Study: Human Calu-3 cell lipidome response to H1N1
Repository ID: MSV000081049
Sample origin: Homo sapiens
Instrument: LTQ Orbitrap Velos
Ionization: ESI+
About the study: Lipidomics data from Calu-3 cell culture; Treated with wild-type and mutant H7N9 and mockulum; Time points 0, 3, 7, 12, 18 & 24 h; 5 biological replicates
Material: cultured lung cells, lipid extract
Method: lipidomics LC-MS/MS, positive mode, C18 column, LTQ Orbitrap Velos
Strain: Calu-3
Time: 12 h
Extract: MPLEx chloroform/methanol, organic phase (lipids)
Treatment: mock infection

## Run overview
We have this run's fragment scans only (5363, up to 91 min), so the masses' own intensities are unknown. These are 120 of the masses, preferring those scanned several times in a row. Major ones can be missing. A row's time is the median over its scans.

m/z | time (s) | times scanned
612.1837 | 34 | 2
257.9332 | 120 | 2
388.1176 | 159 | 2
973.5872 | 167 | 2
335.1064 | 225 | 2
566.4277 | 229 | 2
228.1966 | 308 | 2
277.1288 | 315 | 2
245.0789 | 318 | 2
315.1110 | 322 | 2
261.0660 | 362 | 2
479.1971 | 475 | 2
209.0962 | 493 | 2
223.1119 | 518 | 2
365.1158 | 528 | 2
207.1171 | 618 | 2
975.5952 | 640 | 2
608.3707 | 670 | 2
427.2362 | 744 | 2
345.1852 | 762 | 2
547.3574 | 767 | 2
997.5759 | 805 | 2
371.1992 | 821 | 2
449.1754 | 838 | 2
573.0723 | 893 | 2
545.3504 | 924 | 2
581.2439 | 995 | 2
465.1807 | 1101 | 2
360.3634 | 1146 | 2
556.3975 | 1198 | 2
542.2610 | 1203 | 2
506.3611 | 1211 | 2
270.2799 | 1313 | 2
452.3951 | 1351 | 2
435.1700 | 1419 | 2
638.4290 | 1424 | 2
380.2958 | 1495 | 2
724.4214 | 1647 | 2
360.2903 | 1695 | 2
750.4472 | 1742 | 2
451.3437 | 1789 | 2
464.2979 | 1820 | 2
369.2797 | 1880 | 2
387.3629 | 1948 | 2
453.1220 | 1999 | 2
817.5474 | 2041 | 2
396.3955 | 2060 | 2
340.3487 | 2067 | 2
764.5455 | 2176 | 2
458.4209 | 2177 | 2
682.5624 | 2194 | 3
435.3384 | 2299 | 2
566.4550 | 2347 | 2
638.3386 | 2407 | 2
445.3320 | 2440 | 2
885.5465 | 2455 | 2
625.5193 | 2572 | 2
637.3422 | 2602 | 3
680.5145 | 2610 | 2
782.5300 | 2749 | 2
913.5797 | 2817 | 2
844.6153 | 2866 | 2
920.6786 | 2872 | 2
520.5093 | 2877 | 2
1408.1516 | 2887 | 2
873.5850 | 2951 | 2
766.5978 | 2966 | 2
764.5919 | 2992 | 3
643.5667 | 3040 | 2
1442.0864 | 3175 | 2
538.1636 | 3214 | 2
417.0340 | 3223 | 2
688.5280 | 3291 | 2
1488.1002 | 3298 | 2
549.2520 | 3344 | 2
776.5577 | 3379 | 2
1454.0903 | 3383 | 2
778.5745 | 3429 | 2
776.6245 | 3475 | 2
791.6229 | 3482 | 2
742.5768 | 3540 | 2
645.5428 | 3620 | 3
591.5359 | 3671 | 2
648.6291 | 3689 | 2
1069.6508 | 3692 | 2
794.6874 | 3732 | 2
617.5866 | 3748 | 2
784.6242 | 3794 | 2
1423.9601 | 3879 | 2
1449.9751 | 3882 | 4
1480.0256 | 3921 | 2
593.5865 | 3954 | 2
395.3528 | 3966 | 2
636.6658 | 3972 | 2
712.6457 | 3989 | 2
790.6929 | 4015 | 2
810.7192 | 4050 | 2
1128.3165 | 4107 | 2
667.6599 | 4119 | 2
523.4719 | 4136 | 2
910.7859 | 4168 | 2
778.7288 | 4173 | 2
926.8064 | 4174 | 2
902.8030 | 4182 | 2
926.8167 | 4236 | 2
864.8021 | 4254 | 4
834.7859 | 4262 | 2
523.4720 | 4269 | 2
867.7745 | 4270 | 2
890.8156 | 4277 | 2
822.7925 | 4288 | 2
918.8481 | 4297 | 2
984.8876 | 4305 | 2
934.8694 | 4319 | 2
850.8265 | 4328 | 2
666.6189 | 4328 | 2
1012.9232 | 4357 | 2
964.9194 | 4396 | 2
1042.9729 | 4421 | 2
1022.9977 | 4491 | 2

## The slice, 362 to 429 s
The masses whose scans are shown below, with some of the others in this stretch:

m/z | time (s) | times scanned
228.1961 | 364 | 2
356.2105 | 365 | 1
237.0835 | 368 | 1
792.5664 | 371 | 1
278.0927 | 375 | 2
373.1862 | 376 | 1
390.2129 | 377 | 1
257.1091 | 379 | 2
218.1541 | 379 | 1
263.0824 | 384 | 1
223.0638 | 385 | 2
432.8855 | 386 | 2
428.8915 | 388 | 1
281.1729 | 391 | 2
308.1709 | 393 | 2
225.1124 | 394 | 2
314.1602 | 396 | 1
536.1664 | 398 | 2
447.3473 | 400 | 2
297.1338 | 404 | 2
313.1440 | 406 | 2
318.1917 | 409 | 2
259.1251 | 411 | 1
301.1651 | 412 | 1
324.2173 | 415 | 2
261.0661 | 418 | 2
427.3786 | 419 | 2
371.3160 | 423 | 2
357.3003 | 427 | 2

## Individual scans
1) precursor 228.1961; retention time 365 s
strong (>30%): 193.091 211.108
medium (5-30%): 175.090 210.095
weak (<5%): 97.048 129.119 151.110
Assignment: Tentative composition C13H26NO2+. A better scan would help confirm this. Much of the strong signal is not assigned to this ion.

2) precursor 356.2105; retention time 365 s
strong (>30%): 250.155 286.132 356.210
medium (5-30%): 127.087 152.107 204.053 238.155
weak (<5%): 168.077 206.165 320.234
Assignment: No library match. Formula: undetermined. By mass alone: 152.107 C9H14NO+, 127.087 C6H11N2O+.

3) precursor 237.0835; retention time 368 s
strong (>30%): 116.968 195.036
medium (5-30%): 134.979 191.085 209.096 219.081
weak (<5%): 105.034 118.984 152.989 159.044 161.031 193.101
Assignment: Likely inorganic or metal-containing ion. A better scan would help confirm this.

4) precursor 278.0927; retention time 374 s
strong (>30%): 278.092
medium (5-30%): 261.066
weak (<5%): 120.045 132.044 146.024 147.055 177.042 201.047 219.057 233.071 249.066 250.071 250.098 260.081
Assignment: Composition C16H12N3O2+; not identified further.
Peaks:
  120.045 C7H6NO+
  132.044 C8H6NO+
  147.055 C8H7N2O+
  233.071 C15H9N2O+ loss of CH3NO
  249.066 C15H9N2O2+ loss of CH3N
  250.098 C15H12N3O+ loss of CO
  261.066 C16H9N2O2+ loss of NH3
  278.092 C16H12N3O2+ precursor
Candidates for C16H11N3O2 [M+H]+, with the chance of each:
  Sclerotigenin, O=c1c2ccccc2nc2n1-c1ccccc1C(O)=NC2 0.17
  other 0.83

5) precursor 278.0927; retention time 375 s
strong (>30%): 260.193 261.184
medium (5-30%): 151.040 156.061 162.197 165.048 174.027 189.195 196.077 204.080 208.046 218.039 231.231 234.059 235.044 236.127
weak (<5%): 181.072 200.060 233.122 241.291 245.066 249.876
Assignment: Composition C16H12N3O2+; not identified further. A better scan would help confirm this.

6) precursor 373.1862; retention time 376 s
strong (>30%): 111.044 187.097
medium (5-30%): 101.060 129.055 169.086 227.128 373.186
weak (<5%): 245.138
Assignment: Composition C18H29O8+; not identified further.
Peaks:
  101.060 C5H9O2+
  111.044 C6H7O2+
  129.055 C6H9O3+
  169.086 C9H13O3+
  187.097 C9H15O4+
  227.128 C12H19O4+
  245.138 C12H21O5+
  373.186 C18H29O8+ precursor

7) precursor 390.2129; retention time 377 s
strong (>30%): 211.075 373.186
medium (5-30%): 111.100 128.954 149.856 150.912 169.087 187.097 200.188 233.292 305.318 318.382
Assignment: Tentative composition C18H32NO8+. This ion alone may not settle the call.
Peaks:
  187.097 C9H15O4+
  211.075 C14H11O2+
  373.186 C18H29O8+ loss of NH3

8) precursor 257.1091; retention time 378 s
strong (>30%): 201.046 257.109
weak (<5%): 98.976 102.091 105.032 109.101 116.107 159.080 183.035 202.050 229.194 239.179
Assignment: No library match. Candidate ion formulas, none certain: C15H14FN2O+ 0.71. The first would be C15H13FN2O as [M+H]+. Precursor loses C4H8 to 201.046. By mass alone: 102.091 C5H12NO+.

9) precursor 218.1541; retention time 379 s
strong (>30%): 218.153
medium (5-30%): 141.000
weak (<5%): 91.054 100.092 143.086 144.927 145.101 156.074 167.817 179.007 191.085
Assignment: Composition C14H20NO+; not identified further. A better scan would help confirm this.

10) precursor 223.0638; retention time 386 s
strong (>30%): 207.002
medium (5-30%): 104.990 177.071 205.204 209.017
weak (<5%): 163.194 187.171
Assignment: Likely siloxane background ion. A better scan would help confirm this.

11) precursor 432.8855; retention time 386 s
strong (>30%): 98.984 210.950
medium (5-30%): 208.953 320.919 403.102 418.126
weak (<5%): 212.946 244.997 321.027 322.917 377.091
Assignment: Likely inorganic or metal-containing ion.

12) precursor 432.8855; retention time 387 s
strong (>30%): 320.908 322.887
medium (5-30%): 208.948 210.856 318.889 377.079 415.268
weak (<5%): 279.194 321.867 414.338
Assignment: Likely inorganic or metal-containing ion. A better scan would help confirm this.

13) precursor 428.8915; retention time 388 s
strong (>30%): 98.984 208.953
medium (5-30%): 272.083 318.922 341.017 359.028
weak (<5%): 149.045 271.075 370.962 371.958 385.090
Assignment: Likely Tris(1,3-dichloro-2-propyl) phosphate, O=P(OC(CCl)CCl)(OC(CCl)CCl)OC(CCl)CCl or a close isomer (C9H15Cl6O4P, [M+H]+).
Peaks:
  208.953 C3H8Cl2O4P+
Candidates for C9H15Cl6O4P [M+H]+, with the chance of each:
  Tris(1,3-dichloro-2-propyl) phosphate, O=P(OC(CCl)CCl)(OC(CCl)CCl)OC(CCl)CCl 0.40
  other 0.60

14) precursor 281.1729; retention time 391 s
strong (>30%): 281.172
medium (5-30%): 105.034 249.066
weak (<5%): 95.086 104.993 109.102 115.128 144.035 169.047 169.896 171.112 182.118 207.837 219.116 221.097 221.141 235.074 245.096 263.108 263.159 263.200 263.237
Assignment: Tentative composition C14H26NaO4+. This spectrum alone may not be enough to confirm it.

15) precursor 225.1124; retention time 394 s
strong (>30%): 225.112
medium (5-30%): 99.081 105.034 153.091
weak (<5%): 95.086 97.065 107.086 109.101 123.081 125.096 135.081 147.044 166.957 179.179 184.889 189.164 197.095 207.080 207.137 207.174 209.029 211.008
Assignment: Tentative composition C12H17O4+.
Peaks:
  95.086 C7H11+
  97.065 C6H9O+
  99.081 C6H11O+
  105.034 C7H5O+
  107.086 C8H11+
  109.101 C8H13+
  123.081 C8H11O+
  125.096 C8H13O+
  135.081 C9H11O+ loss of C3H6O3
  147.044 C9H7O2+
  153.091 C9H13O2+ loss of C3H4O2
  225.112 C12H17O4+ precursor

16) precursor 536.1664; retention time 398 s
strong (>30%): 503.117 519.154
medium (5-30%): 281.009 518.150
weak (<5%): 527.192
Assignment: Likely siloxane background ion. A better scan would help confirm this.

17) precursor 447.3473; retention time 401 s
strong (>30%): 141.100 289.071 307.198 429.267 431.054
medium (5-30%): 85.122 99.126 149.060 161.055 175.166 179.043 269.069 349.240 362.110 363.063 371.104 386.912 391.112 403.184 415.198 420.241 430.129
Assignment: Tentative composition C28H47O4+. Much of the strong signal is not assigned to this ion.

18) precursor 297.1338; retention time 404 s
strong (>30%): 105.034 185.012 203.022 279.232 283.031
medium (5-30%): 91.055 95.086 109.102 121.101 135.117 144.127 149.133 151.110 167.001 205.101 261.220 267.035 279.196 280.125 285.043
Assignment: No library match. Formula: undetermined. Precursor loses C6H8O6 to 121.101. By mass alone: 149.133 C11H17+, 135.117 C10H15+, 121.101 C9H13+, 109.102 C8H13+, 95.086 C7H11+, 91.055 C7H7+.

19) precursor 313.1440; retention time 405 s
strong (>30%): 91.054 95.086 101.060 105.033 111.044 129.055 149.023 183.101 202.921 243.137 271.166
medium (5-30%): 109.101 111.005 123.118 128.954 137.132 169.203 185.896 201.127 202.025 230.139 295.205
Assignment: Tentative composition C19H21O4+.
Peaks:
  91.054 C7H7+
  95.086 C7H11+
  101.060 C5H9O2+
  105.033 C7H5O+
  109.101 C8H13+
  111.044 C6H7O2+
  123.118 C9H15+
  129.055 C6H9O3+
  149.023 C8H5O3+
  183.101 C10H15O3+
  201.127 C14H17O+
  243.137 C16H19O2+ loss of C3H2O2

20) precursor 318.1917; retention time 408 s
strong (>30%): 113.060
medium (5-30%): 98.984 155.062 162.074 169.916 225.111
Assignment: Tentative composition C15H28NO6+. A better scan would help confirm this.
Peaks:
  113.060 C6H9O2+

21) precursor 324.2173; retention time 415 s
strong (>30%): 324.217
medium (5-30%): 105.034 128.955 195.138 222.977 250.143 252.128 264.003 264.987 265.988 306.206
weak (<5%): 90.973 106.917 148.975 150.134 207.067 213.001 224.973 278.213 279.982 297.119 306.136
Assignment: Tentative composition C18H30NO4+.

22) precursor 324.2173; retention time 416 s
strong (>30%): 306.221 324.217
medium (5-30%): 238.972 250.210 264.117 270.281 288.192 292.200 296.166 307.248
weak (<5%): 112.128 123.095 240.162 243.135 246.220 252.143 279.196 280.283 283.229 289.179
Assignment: Tentative composition C18H30NO4+. A better scan would help confirm this. Much of the strong signal is not assigned to this ion.

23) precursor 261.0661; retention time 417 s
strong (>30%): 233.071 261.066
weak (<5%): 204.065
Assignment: Tentative composition C16H9N2O2+.
Peaks:
  233.071 C15H9N2O+ loss of CO
  261.066 C16H9N2O2+ precursor

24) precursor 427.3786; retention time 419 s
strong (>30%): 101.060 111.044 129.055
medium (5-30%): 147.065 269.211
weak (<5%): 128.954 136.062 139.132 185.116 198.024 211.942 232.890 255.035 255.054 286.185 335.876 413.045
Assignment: C26H51O4+; most likely C26H50O4 as [M+H]+. No structure assigned.
Peaks:
  101.060 C5H9O2+
  111.044 C6H7O2+
  129.055 C6H9O3+
  147.065 C6H11O4+
  269.211 C16H29O3+
Candidates for C26H50O4 [M+H]+, with the chance of each:
  bis(8-methylnonyl) hexanedioate, CC(C)CCCCCCCOC(=O)CCCCC(=O)OCCCCCCCC(C)C 0.21
  didecyl hexanedioate, CCCCCCCCCCOC(=O)CCCCC(=O)OCCCCCCCCCC 0.08
  bis(5-methyl-2-propan-2-ylhexyl) hexanedioate, CC(C)CCC(COC(=O)CCCCC(=O)OCC(CCC(C)C)C(C)C)C(C)C 0.03
  other 0.68

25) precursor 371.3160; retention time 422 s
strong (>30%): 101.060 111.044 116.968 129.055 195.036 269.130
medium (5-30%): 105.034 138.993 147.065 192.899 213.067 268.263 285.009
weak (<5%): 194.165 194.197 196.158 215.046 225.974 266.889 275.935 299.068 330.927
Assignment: Composition C22H43O4+; not identified further. Much of the strong signal is not assigned to this ion.

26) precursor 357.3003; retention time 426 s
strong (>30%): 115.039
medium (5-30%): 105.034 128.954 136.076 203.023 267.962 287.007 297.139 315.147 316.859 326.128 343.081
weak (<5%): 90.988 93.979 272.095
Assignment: Tentative composition C21H41O4+. A better scan would help confirm this.
Peaks:
  105.034 C7H5O+
  115.039 C5H7O3+

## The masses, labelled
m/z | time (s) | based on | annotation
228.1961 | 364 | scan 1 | tentatively C13H26NO2+ (the spectrum may be mixed)
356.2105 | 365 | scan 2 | not assigned
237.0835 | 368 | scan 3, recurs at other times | probably an inorganic or metal-containing ion (perhaps background, or a peak's tail)
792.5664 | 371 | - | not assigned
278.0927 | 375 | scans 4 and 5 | C16H12N3O2+
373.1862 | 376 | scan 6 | C18H29O8+
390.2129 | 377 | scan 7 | tentatively C18H32NO8+
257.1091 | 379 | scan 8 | not assigned
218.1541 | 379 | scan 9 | probably C14H20NO+
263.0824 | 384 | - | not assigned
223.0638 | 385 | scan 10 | probably a siloxane background ion
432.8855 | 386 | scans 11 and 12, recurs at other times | probably an inorganic or metal-containing ion (perhaps background, or a peak's tail)
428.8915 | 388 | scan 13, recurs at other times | likely Tris(1,3-dichloro-2-propyl) phosphate or an isomer, C9H15Cl6O4P [M+H]+, usually a lab contaminant (perhaps background, or a peak's tail)
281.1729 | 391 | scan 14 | tentatively C14H26NaO4+
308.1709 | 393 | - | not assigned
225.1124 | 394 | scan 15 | tentatively C12H17O4+
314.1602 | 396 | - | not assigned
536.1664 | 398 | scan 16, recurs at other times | probably a siloxane background ion (perhaps background, or a peak's tail)
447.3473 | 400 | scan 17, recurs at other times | tentatively C28H47O4+ (the spectrum may be mixed) (perhaps background, or a peak's tail)
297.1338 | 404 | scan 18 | not assigned
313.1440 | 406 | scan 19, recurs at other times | tentatively C19H21O4+ (perhaps background, or a peak's tail)
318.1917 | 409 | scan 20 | tentatively C15H28NO6+
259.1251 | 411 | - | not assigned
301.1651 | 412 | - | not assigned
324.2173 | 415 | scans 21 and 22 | tentatively C18H30NO4+
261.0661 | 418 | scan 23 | tentatively C16H9N2O2+
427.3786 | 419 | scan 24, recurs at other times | probably C26H50O4 [M+H]+ (perhaps background, or a peak's tail)
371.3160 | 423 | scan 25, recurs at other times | probably C22H43O4+ (the spectrum may be mixed) (perhaps background, or a peak's tail)
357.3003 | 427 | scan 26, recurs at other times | tentatively C21H41O4+ (perhaps background, or a peak's tail)